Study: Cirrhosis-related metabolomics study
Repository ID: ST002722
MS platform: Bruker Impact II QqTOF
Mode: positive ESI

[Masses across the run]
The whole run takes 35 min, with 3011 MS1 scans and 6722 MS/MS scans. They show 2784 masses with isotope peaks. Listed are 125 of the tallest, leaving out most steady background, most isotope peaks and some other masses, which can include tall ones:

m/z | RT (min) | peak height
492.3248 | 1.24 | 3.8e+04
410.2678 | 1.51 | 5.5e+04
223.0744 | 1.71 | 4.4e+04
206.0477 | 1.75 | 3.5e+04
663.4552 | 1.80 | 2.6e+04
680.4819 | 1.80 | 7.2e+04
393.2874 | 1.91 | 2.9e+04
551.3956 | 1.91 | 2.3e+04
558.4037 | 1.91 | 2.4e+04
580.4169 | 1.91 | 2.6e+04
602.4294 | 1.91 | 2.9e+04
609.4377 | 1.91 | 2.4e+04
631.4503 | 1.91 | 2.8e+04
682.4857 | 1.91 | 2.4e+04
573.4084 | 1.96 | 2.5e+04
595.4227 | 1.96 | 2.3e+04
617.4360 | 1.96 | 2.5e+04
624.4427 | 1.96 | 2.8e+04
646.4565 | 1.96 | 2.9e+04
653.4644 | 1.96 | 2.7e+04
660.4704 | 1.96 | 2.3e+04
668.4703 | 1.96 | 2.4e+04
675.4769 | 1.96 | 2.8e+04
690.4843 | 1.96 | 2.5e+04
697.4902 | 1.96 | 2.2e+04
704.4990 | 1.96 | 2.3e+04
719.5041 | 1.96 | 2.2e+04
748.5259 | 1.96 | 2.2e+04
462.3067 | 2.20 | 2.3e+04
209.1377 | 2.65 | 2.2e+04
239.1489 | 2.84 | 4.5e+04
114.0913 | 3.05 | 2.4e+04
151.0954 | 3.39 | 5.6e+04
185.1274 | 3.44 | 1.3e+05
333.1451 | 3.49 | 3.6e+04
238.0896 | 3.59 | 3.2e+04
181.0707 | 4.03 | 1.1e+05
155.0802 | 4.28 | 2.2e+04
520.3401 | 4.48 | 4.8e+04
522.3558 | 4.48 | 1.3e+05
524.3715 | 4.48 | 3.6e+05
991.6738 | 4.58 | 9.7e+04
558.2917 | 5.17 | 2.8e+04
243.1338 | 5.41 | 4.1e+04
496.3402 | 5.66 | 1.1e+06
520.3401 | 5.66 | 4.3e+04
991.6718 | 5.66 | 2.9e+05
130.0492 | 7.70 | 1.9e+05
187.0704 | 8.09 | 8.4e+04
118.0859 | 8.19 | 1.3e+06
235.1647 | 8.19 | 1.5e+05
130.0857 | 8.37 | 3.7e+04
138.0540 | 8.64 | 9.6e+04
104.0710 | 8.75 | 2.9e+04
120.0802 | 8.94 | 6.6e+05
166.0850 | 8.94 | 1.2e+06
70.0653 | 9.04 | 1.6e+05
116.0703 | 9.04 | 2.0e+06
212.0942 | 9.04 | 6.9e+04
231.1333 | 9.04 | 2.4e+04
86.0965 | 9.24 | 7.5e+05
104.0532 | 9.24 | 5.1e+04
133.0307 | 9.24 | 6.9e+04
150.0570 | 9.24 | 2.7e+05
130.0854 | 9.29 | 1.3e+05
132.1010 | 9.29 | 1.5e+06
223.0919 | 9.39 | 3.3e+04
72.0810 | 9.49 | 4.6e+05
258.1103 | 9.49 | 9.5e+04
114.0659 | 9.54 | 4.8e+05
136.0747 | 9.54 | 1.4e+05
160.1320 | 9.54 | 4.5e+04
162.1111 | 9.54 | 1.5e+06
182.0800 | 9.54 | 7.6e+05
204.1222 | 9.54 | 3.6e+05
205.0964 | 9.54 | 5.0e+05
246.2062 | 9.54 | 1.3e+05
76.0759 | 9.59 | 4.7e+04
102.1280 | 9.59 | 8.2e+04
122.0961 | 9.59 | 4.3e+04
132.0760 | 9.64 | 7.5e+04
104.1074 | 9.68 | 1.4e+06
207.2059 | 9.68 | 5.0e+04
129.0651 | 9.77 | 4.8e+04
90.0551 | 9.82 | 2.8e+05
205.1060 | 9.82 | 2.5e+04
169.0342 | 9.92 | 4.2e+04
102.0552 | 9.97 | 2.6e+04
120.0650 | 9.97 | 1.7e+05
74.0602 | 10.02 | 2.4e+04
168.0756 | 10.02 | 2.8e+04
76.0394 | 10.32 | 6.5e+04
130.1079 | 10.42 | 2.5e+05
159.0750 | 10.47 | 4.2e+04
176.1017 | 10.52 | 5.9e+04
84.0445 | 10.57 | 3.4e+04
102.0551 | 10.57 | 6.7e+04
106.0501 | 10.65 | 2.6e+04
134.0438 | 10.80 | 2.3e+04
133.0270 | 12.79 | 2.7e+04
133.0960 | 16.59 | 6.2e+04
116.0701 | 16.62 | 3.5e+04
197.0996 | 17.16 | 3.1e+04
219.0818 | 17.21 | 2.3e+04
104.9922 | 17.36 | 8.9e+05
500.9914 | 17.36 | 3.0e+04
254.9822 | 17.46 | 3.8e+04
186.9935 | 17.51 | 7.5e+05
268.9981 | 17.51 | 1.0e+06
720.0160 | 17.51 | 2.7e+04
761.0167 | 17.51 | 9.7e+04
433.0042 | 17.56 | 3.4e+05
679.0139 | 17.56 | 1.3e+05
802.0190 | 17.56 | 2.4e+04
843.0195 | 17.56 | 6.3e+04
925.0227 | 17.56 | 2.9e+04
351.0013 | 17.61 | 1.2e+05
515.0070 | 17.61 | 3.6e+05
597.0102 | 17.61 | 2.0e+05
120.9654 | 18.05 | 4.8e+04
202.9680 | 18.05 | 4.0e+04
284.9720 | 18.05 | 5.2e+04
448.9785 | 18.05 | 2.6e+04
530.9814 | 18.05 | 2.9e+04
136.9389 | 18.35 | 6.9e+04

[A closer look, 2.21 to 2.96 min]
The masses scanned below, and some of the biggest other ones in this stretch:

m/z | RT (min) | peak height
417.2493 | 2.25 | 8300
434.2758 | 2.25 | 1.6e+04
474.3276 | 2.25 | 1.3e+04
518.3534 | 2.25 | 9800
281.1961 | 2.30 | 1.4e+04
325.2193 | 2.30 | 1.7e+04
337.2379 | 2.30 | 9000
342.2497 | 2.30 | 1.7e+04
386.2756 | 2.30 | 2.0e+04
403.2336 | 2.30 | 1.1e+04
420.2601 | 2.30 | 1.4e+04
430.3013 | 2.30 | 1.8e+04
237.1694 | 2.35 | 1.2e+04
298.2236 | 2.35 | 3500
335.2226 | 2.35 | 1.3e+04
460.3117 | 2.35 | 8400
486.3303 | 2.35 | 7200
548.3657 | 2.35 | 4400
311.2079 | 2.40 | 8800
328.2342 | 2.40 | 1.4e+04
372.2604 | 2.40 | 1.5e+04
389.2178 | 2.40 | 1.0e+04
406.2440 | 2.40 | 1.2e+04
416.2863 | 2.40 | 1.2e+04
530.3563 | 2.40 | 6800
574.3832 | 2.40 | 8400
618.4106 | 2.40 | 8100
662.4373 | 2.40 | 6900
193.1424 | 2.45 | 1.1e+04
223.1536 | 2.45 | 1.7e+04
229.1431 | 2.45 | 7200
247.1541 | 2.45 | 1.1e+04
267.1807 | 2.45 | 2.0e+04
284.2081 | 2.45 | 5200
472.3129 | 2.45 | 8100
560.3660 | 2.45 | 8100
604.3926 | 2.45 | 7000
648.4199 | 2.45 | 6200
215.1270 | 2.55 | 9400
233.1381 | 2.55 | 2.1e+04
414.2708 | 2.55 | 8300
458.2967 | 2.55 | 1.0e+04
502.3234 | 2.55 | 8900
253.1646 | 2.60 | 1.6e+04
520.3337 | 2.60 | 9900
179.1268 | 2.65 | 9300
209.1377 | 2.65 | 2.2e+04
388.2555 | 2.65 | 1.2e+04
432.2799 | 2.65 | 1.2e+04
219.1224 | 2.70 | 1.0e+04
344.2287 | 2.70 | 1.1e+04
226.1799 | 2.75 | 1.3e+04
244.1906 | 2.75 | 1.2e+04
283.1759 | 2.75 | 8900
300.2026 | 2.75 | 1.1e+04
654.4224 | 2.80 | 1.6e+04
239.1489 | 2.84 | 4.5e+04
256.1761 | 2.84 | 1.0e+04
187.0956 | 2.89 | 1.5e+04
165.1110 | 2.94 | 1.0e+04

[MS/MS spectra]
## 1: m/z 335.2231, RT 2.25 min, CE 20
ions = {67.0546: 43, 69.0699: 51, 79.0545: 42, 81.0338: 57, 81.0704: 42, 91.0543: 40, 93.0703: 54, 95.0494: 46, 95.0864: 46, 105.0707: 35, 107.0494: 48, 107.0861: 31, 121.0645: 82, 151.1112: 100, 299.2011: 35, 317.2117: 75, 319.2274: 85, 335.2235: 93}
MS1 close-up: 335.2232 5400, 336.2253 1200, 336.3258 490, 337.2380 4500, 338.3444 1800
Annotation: Composition C20H31O4+; not identified further.
Assigned peaks:
  335.2235: C20H31O4+ (precursor)
  317.2117: C20H29O3+
  299.2011: C20H27O2+
  151.1112: C10H15O+
  121.0645: C8H9O+
  107.0861: C8H11+
  107.0494: C7H7O+
  105.0707: C8H9+
  95.0864: C7H11+
  95.0494: C6H7O+
  93.0703: C7H9+
  91.0543: C7H7+
  81.0704: C6H9+
  81.0338: C5H5O+
  79.0545: C6H7+
  69.0699: C5H9+
  67.0546: C5H7+

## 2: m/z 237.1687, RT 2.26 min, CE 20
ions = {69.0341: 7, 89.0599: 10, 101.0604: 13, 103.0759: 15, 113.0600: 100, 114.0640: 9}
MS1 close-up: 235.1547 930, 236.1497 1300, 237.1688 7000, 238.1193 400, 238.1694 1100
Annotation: Best ion formula, uncertain: C11H25O5+.
Assigned peaks:
  113.0600: C6H9O2+
  103.0759: C5H11O2+
  101.0604: C5H9O2+
  89.0599: C4H9O2+
  69.0341: C4H5O+

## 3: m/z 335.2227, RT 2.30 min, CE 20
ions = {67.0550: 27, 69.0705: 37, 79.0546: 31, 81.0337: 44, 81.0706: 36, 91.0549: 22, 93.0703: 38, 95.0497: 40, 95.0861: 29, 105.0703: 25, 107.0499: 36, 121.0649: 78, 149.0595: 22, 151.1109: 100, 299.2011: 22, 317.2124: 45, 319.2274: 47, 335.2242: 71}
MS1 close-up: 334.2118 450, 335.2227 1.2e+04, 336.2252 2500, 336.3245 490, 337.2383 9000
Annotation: Composition C20H31O4+; not identified further.
Assigned peaks:
  335.2242: C20H31O4+ (precursor)
  317.2124: C20H29O3+
  299.2011: C20H27O2+
  151.1109: C10H15O+
  149.0595: C9H9O2+
  121.0649: C8H9O+
  107.0499: C7H7O+
  105.0703: C8H9+
  95.0861: C7H11+
  95.0497: C6H7O+
  93.0703: C7H9+
  91.0549: C7H7+
  81.0706: C6H9+
  81.0337: C5H5O+
  79.0546: C6H7+
  69.0705: C5H9+
  67.0550: C5H7+

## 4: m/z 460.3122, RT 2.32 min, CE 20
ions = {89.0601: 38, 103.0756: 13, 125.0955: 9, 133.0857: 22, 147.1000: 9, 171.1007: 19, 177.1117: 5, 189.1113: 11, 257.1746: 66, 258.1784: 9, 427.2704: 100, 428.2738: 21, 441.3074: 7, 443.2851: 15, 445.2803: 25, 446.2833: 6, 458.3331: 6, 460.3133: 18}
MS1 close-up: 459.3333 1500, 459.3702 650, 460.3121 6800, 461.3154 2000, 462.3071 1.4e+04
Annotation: Best ion formula, uncertain: C20H46NO10+. Some main peaks are unassigned, so the spectrum may be mixed.

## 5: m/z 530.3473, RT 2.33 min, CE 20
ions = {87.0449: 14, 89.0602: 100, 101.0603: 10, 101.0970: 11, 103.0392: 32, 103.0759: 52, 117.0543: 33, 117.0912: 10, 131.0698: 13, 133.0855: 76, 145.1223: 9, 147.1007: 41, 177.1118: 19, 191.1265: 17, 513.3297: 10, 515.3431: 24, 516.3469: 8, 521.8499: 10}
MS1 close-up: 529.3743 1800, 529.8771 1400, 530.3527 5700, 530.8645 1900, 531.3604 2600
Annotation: C24H52NO11+; most likely C24H48O11 as [M+NH4]+. No structure assigned.
Assigned peaks:
  513.3297: C24H49O11+
  191.1265: C9H19O4+
  177.1118: C8H17O4+
  147.1007: C7H15O3+
  145.1223: C8H17O2+
  133.0855: C6H13O3+
  131.0698: C6H11O3+
  117.0912: C6H13O2+
  117.0543: C5H9O3+
  103.0759: C5H11O2+
  103.0392: C4H7O3+
  101.0970: C6H13O+
  101.0603: C5H9O2+
  89.0602: C4H9O2+
  87.0449: C4H7O2+
Chance of each structure for C24H48O11 [M+NH4]+:
  CCCCOCCOCCOCCOCCOCCOCCOCCOCCOCCC(=O)OC, p=0.16
  COCCOCCOCCOCCOCCOCCOCCOCCOCCC(=O)OC(C)(C)C, p=0.07
  not listed, p=0.77

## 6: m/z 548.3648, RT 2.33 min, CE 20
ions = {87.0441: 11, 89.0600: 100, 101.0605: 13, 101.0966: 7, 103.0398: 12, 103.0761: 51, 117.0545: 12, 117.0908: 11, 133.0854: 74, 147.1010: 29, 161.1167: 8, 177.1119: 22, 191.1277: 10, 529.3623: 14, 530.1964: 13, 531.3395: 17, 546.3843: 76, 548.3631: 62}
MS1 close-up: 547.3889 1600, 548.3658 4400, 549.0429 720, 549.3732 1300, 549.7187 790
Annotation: Best ion formula, uncertain: C24H54NO12+. Another ion of the same compound would help confirm this.
Assigned peaks:
  548.3631: C24H54NO12+ (precursor)
  531.3395: C24H51O12+
  191.1277: C9H19O4+
  177.1119: C8H17O4+
  161.1167: C8H17O3+
  147.1010: C7H15O3+
  133.0854: C6H13O3+
  117.0908: C6H13O2+
  117.0545: C5H9O3+
  103.0761: C5H11O2+
  103.0398: C4H7O3+
  101.0966: C6H13O+
  101.0605: C5H9O2+
  89.0600: C4H9O2+
  87.0441: C4H7O2+

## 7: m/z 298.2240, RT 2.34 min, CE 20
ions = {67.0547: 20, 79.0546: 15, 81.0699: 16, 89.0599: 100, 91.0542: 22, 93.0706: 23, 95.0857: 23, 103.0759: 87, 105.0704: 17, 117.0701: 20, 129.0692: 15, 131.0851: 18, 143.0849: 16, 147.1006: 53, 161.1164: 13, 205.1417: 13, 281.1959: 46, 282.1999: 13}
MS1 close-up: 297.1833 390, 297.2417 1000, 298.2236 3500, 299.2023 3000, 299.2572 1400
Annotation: C13H32NO6+; most likely C13H28O6 as [M+NH4]+. No structure assigned. A better scan would help confirm this.
Assigned peaks:
  281.1959: C13H29O6+
  205.1417: C10H21O4+
  161.1164: C8H17O3+
  147.1006: C7H15O3+
  143.0849: C11H11+
  131.0851: C10H11+
  129.0692: C10H9+
  117.0701: C9H9+
  105.0704: C8H9+
  103.0759: C5H11O2+
  95.0857: C7H11+
  93.0706: C7H9+
  91.0542: C7H7+
  89.0599: C4H9O2+
  81.0699: C6H9+
  79.0546: C6H7+
  67.0547: C5H7+
Chance of each structure for C13H28O6 [M+NH4]+:
  OCCCOCCCOCCCOCCOCCO (in silico), p=0.08
  OCCCOCC(COCCCO)COCCCO, p=0.03
  COCCOCCCOCCOCCOCCOC (in silico), p=0.03
  not listed, p=0.86

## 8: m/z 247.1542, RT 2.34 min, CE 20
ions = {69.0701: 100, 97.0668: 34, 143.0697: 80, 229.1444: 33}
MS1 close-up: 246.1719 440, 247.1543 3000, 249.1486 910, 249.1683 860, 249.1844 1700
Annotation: C12H23O5+; most likely C12H22O5 as [M+H]+. No structure assigned.
Assigned peaks:
  229.1444: C12H21O4+
  143.0697: C7H11O3+
  69.0701: C5H9+
Chance of each structure for C12H22O5 [M+H]+:
  7-(5-hydroxypentoxy)-7-oxoheptanoic acid, O=C(O)CCCCCC(=O)OCCCCCO, p=0.20
  CC(C)(CO)COC(=O)CCCCCC(=O)O (in silico), p=0.14
  not listed, p=0.66

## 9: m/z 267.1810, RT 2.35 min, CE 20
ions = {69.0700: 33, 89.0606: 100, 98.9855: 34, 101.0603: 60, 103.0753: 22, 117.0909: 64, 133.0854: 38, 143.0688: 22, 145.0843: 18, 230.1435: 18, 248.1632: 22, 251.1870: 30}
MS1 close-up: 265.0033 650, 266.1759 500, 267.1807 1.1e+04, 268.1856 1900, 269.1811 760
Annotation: C12H27O6+; most likely C12H26O6 as [M+H]+. No structure assigned.
Assigned peaks:
  145.0843: C7H13O3+
  143.0688: C7H11O3+
  133.0854: C6H13O3+
  117.0909: C6H13O2+
  103.0753: C5H11O2+
  101.0603: C5H9O2+
  89.0606: C4H9O2+
  69.0700: C5H9+

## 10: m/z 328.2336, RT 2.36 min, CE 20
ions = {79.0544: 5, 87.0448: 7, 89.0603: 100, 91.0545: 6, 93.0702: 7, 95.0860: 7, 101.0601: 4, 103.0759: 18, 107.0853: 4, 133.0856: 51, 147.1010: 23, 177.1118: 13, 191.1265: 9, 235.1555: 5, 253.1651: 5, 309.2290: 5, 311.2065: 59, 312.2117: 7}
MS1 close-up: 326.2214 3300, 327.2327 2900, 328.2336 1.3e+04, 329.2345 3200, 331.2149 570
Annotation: C14H34NO7+; most likely C14H30O7 as [M+NH4]+. No structure assigned. Another ion of the same compound would help confirm this.
Assigned peaks:
  311.2065: C14H31O7+
  253.1651: C11H25O6+
  235.1555: C11H23O5+
  177.1118: C8H17O4+
  147.1010: C7H15O3+
  133.0856: C6H13O3+
  107.0853: C8H11+
  103.0759: C5H11O2+
  101.0601: C5H9O2+
  95.0860: C7H11+
  93.0702: C7H9+
  91.0545: C7H7+
  89.0603: C4H9O2+
  87.0448: C4H7O2+
  79.0544: C6H7+

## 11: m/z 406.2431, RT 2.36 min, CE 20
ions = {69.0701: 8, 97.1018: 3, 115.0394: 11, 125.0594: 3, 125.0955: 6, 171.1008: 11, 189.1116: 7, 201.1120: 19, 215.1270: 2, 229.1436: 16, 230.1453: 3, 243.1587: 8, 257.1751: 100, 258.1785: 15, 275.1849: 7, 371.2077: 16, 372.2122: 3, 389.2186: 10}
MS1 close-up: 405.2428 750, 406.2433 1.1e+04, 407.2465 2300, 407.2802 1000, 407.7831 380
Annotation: Best ion formula, uncertain: C19H36NO8+.
Assigned peaks:
  389.2186: C19H33O8+
  371.2077: C19H31O7+
  275.1849: C14H27O5+
  257.1751: C14H25O4+
  243.1587: C13H23O4+
  229.1436: C12H21O4+
  201.1120: C10H17O4+
  189.1116: C9H17O4+
  171.1008: C9H15O3+
  125.0955: C8H13O+
  115.0394: C5H7O3+
  69.0701: C5H9+
Chance of each structure for C19H32O8 [M+NH4]+:
  CC(C)(COC(=O)CCCCCCCC(=O)O)COC(=O)CCCC(=O)O (in silico), p=0.20
  not listed, p=0.80

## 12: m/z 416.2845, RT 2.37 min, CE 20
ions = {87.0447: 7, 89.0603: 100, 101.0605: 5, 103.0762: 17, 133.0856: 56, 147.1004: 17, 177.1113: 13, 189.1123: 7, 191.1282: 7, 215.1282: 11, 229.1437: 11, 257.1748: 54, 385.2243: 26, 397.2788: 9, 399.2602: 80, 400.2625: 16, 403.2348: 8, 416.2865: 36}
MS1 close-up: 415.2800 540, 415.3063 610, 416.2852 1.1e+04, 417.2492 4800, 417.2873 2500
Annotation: C18H42NO9+; most likely C18H38O9 as [M+NH4]+. No structure assigned. Likely class: Organooxygen compounds.
Assigned peaks:
  416.2865: C18H42NO9+ (precursor)
  399.2602: C18H39O9+
  215.1282: C11H19O4+
  191.1282: C9H19O4+
  189.1123: C9H17O4+
  177.1113: C8H17O4+
  147.1004: C7H15O3+
  133.0856: C6H13O3+
  103.0762: C5H11O2+
  101.0605: C5H9O2+
  89.0603: C4H9O2+
  87.0447: C4H7O2+
Chance of each structure for C18H38O9 [M+NH4]+:
  COCCOCCOCCOCCOCCOCCOCCOCCOC, p=0.21
  COCCOCCOCCOCCOCCOCCOCCOCCCO, p=0.09
  not listed, p=0.70

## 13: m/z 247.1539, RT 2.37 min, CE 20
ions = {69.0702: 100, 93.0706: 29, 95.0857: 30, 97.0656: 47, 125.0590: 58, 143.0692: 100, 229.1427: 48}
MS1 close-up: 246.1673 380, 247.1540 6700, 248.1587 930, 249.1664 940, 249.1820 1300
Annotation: C12H23O5+; most likely C12H22O5 as [M+H]+. No structure assigned. Likely class: Hydroxy acids and derivatives.
Assigned peaks:
  229.1427: C12H21O4+
  143.0692: C7H11O3+
  125.0590: C7H9O2+
  97.0656: C6H9O+
  95.0857: C7H11+
  93.0706: C7H9+
  69.0702: C5H9+
Chance of each structure for C12H22O5 [M+H]+:
  CC(C)(CO)COC(=O)CCCCCC(=O)O (in silico), p=0.15
  7-(5-hydroxypentoxy)-7-oxoheptanoic acid, O=C(O)CCCCCC(=O)OCCCCCO, p=0.14
  not listed, p=0.71

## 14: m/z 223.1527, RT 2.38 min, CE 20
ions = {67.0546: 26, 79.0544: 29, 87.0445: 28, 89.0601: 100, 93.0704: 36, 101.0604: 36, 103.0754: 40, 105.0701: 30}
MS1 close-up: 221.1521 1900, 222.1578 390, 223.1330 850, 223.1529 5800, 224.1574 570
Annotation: C10H23O5+; most likely C10H22O5 as [M+H]+. No structure assigned.
Assigned peaks:
  105.0701: C8H9+
  103.0754: C5H11O2+
  101.0604: C5H9O2+
  93.0704: C7H9+
  89.0601: C4H9O2+
  87.0445: C4H7O2+
  79.0544: C6H7+
  67.0546: C5H7+

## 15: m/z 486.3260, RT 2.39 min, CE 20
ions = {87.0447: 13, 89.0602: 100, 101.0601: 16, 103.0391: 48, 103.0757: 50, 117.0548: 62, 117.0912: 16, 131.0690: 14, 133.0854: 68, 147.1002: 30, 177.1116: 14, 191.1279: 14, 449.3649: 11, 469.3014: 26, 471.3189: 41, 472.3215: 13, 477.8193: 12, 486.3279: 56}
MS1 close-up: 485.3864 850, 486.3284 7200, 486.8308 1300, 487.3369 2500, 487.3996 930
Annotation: Best ion formula, uncertain: C22H48NO10+. This spectrum alone may not be enough to confirm it.
Assigned peaks:
  486.3279: C22H48NO10+ (precursor)
  469.3014: C22H45O10+
  191.1279: C9H19O4+
  177.1116: C8H17O4+
  147.1002: C7H15O3+
  133.0854: C6H13O3+
  131.0690: C6H11O3+
  117.0912: C6H13O2+
  117.0548: C5H9O3+
  103.0757: C5H11O2+
  103.0391: C4H7O3+
  101.0601: C5H9O2+
  89.0602: C4H9O2+
  87.0447: C4H7O2+

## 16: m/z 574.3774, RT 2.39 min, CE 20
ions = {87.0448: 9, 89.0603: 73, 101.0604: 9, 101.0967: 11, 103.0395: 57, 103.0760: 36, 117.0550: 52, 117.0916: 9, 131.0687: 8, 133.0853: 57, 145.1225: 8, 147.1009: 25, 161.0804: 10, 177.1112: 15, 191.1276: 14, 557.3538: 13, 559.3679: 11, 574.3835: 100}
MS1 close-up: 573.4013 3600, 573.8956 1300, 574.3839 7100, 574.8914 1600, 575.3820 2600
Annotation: C26H56NO12+; most likely C26H52O12 as [M+NH4]+. No structure assigned. A better scan would help confirm this.
Assigned peaks:
  574.3835: C26H56NO12+ (precursor)
  557.3538: C26H53O12+
  191.1276: C9H19O4+
  177.1112: C8H17O4+
  161.0804: C7H13O4+
  147.1009: C7H15O3+
  145.1225: C8H17O2+
  133.0853: C6H13O3+
  131.0687: C6H11O3+
  117.0916: C6H13O2+
  117.0550: C5H9O3+
  103.0760: C5H11O2+
  103.0395: C4H7O3+
  101.0967: C6H13O+
  101.0604: C5H9O2+
  89.0603: C4H9O2+
  87.0448: C4H7O2+
Chance of each structure for C26H52O12 [M+NH4]+:
  COCCOCCOCCOCCOCCOCCOCCOCCOCCOCCC(=O)OC(C)(C)C, p=0.06
  CCOCCOCCOCCOCCOCCOCCOCCOCCOCCOCC(=O)OC(C)(C)C, p=0.04
  CCCCOCCOCCOCCOCCOCCOCCOCCOCCOCCOCCC(=O)OC, p=0.03
  not listed, p=0.87

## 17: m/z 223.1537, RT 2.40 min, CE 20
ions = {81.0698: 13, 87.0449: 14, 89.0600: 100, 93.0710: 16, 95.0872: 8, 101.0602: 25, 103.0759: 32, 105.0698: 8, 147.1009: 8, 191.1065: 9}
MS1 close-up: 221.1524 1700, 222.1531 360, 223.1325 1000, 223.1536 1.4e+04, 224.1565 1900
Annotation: C10H23O5+; most likely C10H22O5 as [M+H]+. No structure assigned.
Assigned peaks:
  147.1009: C7H15O3+
  105.0698: C8H9+
  103.0759: C5H11O2+
  101.0602: C5H9O2+
  95.0872: C7H11+
  93.0710: C7H9+
  89.0600: C4H9O2+
  87.0449: C4H7O2+
  81.0698: C6H9+

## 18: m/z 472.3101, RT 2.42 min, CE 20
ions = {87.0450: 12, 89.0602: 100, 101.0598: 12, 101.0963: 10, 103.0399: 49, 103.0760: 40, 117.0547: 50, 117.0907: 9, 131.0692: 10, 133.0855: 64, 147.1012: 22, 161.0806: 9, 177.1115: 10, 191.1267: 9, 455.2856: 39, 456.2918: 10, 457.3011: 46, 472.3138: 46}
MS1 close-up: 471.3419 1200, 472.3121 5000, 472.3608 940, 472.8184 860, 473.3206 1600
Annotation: C21H46NO10+; most likely C21H42O10 as [M+NH4]+. No structure assigned.
Assigned peaks:
  472.3138: C21H46NO10+ (precursor)
  455.2856: C21H43O10+
  191.1267: C9H19O4+
  177.1115: C8H17O4+
  161.0806: C7H13O4+
  147.1012: C7H15O3+
  133.0855: C6H13O3+
  131.0692: C6H11O3+
  117.0907: C6H13O2+
  117.0547: C5H9O3+
  103.0760: C5H11O2+
  103.0399: C4H7O3+
  101.0963: C6H13O+
  101.0598: C5H9O2+
  89.0602: C4H9O2+
  87.0450: C4H7O2+
Chance of each structure for C21H42O10 [M+NH4]+:
  CCCCOCCOCCOCCOCCOCCOCCOCCOCC(=O)OC, p=0.47
  CC(C)(C)OC(=O)CCOCCOCCOCCOCCOCCOCCOCCO, p=0.04
  not listed, p=0.49

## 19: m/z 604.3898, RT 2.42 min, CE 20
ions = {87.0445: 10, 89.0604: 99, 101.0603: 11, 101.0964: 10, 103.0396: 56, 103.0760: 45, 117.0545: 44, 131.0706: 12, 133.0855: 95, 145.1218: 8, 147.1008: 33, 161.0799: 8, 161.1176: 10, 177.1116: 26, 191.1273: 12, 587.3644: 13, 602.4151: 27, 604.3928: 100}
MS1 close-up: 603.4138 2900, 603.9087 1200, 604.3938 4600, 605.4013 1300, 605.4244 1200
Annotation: C27H58NO13+; most likely C27H54O13 as [M+NH4]+. No structure assigned.
Assigned peaks:
  604.3928: C27H58NO13+ (precursor)
  587.3644: C27H55O13+
  191.1273: C9H19O4+
  177.1116: C8H17O4+
  161.1176: C8H17O3+
  161.0799: C7H13O4+
  147.1008: C7H15O3+
  145.1218: C8H17O2+
  133.0855: C6H13O3+
  131.0706: C6H11O3+
  117.0545: C5H9O3+
  103.0760: C5H11O2+
  103.0396: C4H7O3+
  101.0964: C6H13O+
  101.0603: C5H9O2+
  89.0604: C4H9O2+
  87.0445: C4H7O2+
Chance of each structure for C27H54O13 [M+NH4]+:
  COCCOCCOCCOCCOCCOCCOCCOCCOCCOCCOCC(=O)OC(C)(C)C, p=0.10
  not listed, p=0.90

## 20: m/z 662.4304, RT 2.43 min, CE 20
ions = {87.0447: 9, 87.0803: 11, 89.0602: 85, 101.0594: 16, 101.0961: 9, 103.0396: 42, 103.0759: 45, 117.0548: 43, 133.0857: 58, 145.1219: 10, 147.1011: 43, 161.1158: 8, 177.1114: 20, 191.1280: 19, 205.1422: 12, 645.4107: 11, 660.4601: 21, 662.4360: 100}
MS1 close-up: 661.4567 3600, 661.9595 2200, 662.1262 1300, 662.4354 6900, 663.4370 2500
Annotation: Best ion formula, uncertain: C30H64NO14+. This spectrum alone may not be enough to confirm it.
Assigned peaks:
  662.4360: C30H64NO14+ (precursor)
  645.4107: C30H61O14+
  205.1422: C10H21O4+
  191.1280: C9H19O4+
  177.1114: C8H17O4+
  161.1158: C8H17O3+
  147.1011: C7H15O3+
  145.1219: C8H17O2+
  133.0857: C6H13O3+
  117.0548: C5H9O3+
  103.0759: C5H11O2+
  103.0396: C4H7O3+
  101.0961: C6H13O+
  101.0594: C5H9O2+
  89.0602: C4H9O2+
  87.0803: C5H11O+
  87.0447: C4H7O2+
Chance of each structure for C30H60O14 [M+NH4]+:
  CCCCCC(=O)OCCOCCOCCOCCOCCOCCOCCOCCOCCOCCOCCOCCO, p=0.39
  not listed, p=0.61

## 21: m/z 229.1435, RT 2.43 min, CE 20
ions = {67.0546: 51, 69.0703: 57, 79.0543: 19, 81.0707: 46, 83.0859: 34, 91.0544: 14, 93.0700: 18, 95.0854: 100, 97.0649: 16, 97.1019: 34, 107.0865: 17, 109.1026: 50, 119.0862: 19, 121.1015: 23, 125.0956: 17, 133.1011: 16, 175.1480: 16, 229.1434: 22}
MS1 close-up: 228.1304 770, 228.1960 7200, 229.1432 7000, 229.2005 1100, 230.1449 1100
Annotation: Comes out with scan 8, whose fragments include this mass, so it may be a piece broken off in the ion source. From this scan alone: C12H21O4+; most likely C12H20O4 as [M+H]+. No structure assigned.
Assigned peaks:
  229.1434: C12H21O4+ (precursor)
  133.1011: C10H13+
  125.0956: C8H13O+
  121.1015: C9H13+
  119.0862: C9H11+
  109.1026: C8H13+
  107.0865: C8H11+
  97.1019: C7H13+
  97.0649: C6H9O+
  95.0854: C7H11+
  93.0700: C7H9+
  91.0544: C7H7+
  83.0859: C6H11+
  81.0707: C6H9+
  79.0543: C6H7+
  69.0703: C5H9+
  67.0546: C5H7+

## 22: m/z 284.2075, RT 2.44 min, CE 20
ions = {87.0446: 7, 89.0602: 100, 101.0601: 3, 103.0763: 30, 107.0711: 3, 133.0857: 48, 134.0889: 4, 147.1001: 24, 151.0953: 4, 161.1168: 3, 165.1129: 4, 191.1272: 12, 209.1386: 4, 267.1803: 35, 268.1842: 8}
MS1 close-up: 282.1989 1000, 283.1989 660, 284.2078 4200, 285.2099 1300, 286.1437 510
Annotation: Elutes with scan 9, and together they fit one molecule, C12H26O6, as [M+H]+ there and [M+NH4]+ here. So this ion is probably C12H30NO6+.
Assigned peaks:
  267.1803: C12H27O6+
  209.1386: C9H21O5+
  191.1272: C9H19O4+
  151.0953: C6H15O4+
  147.1001: C7H15O3+
  133.0857: C6H13O3+
  103.0763: C5H11O2+
  89.0602: C4H9O2+
  87.0446: C4H7O2+
Chance of each structure for C12H26O6 [M+NH4]+:
  CC(CO)OCC(C)OCCOCCOCCO (in silico), p=0.05
  CC(O)COC(C)COCCOCCOCCO (in silico), p=0.05
  COCCOCCOCCOCCOC(C)CO, p=0.03
  not listed, p=0.87

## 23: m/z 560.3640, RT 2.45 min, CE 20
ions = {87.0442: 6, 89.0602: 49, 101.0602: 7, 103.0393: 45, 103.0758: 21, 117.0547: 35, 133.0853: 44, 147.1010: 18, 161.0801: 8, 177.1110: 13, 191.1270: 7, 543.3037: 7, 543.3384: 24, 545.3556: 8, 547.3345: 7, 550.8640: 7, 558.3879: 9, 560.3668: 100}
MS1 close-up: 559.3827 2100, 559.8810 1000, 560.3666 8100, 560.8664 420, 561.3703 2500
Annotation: Best ion formula, uncertain: C25H54NO12+.
Assigned peaks:
  560.3668: C25H54NO12+ (precursor)
  543.3384: C25H51O12+
  191.1270: C9H19O4+
  177.1110: C8H17O4+
  161.0801: C7H13O4+
  147.1010: C7H15O3+
  133.0853: C6H13O3+
  117.0547: C5H9O3+
  103.0758: C5H11O2+
  103.0393: C4H7O3+
  101.0602: C5H9O2+
  89.0602: C4H9O2+
  87.0442: C4H7O2+
Chance of each structure for C25H50O12 [M+NH4]+:
  CCCCOCCOCCOCCOCCOCCOCCOCCOCCOCCOCC(=O)OC, p=0.19
  COCCOCCOCCOCCOCCOCCOCCOCCOCCOCC(=O)OC(C)(C)C, p=0.18
  not listed, p=0.63

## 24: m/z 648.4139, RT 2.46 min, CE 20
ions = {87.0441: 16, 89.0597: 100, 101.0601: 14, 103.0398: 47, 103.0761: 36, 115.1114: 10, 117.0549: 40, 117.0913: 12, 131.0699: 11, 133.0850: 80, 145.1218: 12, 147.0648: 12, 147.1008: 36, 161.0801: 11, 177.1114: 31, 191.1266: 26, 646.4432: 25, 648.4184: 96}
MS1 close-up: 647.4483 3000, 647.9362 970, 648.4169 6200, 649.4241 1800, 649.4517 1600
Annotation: C29H62NO14+; most likely C29H58O14 as [M+NH4]+. No structure assigned. Likely class: Carboxylic acids and derivatives.
Assigned peaks:
  648.4184: C29H62NO14+ (precursor)
  191.1266: C9H19O4+
  177.1114: C8H17O4+
  161.0801: C7H13O4+
  147.1008: C7H15O3+
  147.0648: C6H11O4+
  145.1218: C8H17O2+
  133.0850: C6H13O3+
  131.0699: C6H11O3+
  117.0913: C6H13O2+
  117.0549: C5H9O3+
  115.1114: C7H15O+
  103.0761: C5H11O2+
  103.0398: C4H7O3+
  101.0601: C5H9O2+
  89.0597: C4H9O2+
  87.0441: C4H7O2+
Chance of each structure for C29H58O14 [M+NH4]+:
  COCCOCCOCCOCCOCCOCCOCCOCCOCCOCCOCCOCC(=O)OC(C)(C)C, p=0.34
  COC(=O)CCOCCOCCOCCOCCOCCOCCOCCOCCOCCOCCOCCOC(C)C, p=0.10
  not listed, p=0.56

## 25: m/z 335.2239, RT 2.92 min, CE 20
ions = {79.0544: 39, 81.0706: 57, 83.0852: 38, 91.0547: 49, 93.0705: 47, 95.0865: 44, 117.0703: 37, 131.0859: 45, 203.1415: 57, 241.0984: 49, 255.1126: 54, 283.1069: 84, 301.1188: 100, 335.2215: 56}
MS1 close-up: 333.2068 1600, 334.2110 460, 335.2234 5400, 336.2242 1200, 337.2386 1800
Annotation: Best ion formula, uncertain: C20H31O4+. This spectrum alone may not be enough to confirm it.
Assigned peaks:
  335.2215: C20H31O4+ (precursor)
  203.1415: C14H19O+
  131.0859: C10H11+
  117.0703: C9H9+
  95.0865: C7H11+
  93.0705: C7H9+
  91.0547: C7H7+
  83.0852: C6H11+
  81.0706: C6H9+
  79.0544: C6H7+
Chance of each structure for C20H32O5 [M+H-H2O]+:
  15-keto Prostaglandin E1, CCCCCC(=O)C=CC1C(O)CC(=O)C1CCCCCCC(=O)O, p=0.10
  not listed, p=0.90

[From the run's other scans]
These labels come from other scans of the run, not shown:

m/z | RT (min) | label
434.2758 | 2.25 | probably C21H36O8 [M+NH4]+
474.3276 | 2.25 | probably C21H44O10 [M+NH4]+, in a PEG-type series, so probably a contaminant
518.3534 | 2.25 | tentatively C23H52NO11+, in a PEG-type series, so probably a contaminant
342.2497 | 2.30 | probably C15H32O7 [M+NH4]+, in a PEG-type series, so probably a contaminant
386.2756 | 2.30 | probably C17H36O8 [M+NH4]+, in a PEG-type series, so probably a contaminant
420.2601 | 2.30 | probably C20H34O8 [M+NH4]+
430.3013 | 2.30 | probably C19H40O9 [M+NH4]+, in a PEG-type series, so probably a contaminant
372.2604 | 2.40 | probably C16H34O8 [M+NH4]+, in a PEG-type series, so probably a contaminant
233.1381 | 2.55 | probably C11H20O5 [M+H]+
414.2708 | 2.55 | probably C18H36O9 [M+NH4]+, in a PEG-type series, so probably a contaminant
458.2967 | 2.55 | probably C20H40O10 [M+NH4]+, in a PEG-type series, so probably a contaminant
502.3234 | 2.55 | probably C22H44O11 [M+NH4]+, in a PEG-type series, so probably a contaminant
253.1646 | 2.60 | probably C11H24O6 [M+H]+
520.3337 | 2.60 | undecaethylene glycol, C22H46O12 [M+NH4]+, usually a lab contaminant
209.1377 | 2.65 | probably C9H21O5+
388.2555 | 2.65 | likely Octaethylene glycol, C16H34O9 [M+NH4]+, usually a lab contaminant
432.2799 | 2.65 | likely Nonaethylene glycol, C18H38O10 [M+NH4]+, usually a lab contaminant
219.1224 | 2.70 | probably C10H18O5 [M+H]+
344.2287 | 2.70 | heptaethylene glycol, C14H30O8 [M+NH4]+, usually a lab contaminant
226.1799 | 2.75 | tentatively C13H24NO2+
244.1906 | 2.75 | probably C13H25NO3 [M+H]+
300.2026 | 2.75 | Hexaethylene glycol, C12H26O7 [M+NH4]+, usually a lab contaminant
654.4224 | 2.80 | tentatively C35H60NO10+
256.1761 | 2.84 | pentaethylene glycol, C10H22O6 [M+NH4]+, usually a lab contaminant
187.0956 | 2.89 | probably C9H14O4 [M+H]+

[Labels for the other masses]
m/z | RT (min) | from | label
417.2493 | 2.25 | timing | probably [M+H]+ of the molecule that gives 434.2758 (C21H36O8)
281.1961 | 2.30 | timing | probably [M+H]+ of the molecule that gives 298.2236 (C13H28O6), in a PEG-type series, so probably a contaminant
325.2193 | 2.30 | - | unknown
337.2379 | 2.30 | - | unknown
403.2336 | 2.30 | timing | probably [M+H]+ of the molecule that gives 420.2601 (C20H34O8)
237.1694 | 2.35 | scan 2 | tentatively C11H25O5+
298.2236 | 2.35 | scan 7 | probably C13H28O6 [M+NH4]+, in a PEG-type series, so probably a contaminant
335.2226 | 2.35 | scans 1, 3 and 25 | C20H31O4+
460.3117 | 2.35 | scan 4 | tentatively C20H46NO10+ (the spectrum may be mixed), in a PEG-type series, so probably a contaminant
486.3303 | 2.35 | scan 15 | tentatively C22H48NO10+, in a PEG-type series, so probably a contaminant
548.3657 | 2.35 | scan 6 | tentatively C24H54NO12+, in a PEG-type series, so probably a contaminant
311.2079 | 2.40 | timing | probably [M+H]+ of the molecule that gives 328.2342 (C14H30O7), in a PEG-type series, so probably a contaminant
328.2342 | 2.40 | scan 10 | probably C14H30O7 [M+NH4]+, in a PEG-type series, so probably a contaminant
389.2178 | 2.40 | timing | probably an in-source fragment of the molecule that gives 406.2440 (tentatively C19H36NO8+)
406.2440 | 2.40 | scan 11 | tentatively C19H36NO8+
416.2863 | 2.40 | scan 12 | probably C18H38O9 [M+NH4]+, in a PEG-type series, so probably a contaminant
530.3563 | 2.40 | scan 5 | probably C24H48O11 [M+NH4]+, in a PEG-type series, so probably a contaminant
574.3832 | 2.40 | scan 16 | probably C26H52O12 [M+NH4]+, in a PEG-type series, so probably a contaminant
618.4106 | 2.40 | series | likely a PEG-type polymer or detergent, one of a series 44.026 Da apart in neutral mass
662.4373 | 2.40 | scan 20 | tentatively C30H64NO14+, in a PEG-type series, so probably a contaminant
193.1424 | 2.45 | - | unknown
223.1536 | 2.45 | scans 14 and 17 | probably C10H22O5 [M+H]+, in a PEG-type series, so probably a contaminant
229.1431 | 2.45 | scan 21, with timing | C12H21O4+, probably an in-source fragment of the molecule that gives 247.1541 (C12H22O5)
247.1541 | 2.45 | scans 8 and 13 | probably C12H22O5 [M+H]+
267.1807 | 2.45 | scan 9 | probably C12H26O6 [M+H]+, in a PEG-type series, so probably a contaminant
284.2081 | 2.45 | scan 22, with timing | probably [M+NH4]+ of the molecule that gives 267.1807 (C12H26O6), in a PEG-type series, so probably a contaminant
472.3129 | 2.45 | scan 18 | probably C21H42O10 [M+NH4]+, in a PEG-type series, so probably a contaminant
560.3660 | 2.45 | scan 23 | tentatively C25H54NO12+, in a PEG-type series, so probably a contaminant
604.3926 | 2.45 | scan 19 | probably C27H54O13 [M+NH4]+, in a PEG-type series, so probably a contaminant
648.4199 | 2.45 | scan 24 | probably C29H58O14 [M+NH4]+, in a PEG-type series, so probably a contaminant
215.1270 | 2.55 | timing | probably [M+H-H2O]+ of the molecule that gives 233.1381 (C11H20O5)
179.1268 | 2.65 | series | likely a PEG-type polymer or detergent, one of a series 44.026 Da apart in neutral mass
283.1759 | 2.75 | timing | probably [M+H]+ of the molecule that gives 300.2026 (Hexaethylene glycol), usually a lab contaminant
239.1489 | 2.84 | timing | probably [M+H]+ of the molecule that gives 256.1761 (pentaethylene glycol), usually a lab contaminant
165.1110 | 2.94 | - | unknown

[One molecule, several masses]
- At 2.25 min, 2 masses probably come from one molecule, C21H36O8: 434.2758 [M+NH4]+ and 417.2493 [M+H]+.
- At 2.30 min, 2 masses probably come from one molecule, C20H34O8: 420.2601 [M+NH4]+ and 403.2336 [M+H]+.
- At 2.35 min, 2 masses probably come from one molecule, C13H28O6, in a PEG-type series, so probably a contaminant: 298.2236 [M+NH4]+ and 281.1961 [M+H]+.
- At 2.40 min, 2 masses probably come from one molecule, C14H30O7, in a PEG-type series, so probably a contaminant: 328.2342 [M+NH4]+ and 311.2079 [M+H]+.
- At 2.45 min, 2 masses probably come from one molecule, C12H26O6, in a PEG-type series, so probably a contaminant: 267.1807 [M+H]+ and 284.2081 [M+NH4]+.
- At 2.45 min, 2 masses probably come from one molecule, C12H22O5: 247.1541 [M+H]+ and 229.1431 fragment.
- At 2.55 min, 2 masses probably come from one molecule, C11H20O5: 233.1381 [M+H]+ and 215.1270 [M+H-H2O]+.
- At 2.75 min, 2 masses probably come from one molecule, Hexaethylene glycol (C12H26O7), usually a lab contaminant: 300.2026 [M+NH4]+ and 283.1759 [M+H]+.
- At 2.84 min, 2 masses probably come from one molecule, pentaethylene glycol (C10H22O6), usually a lab contaminant: 256.1761 [M+NH4]+ and 239.1489 [M+H]+.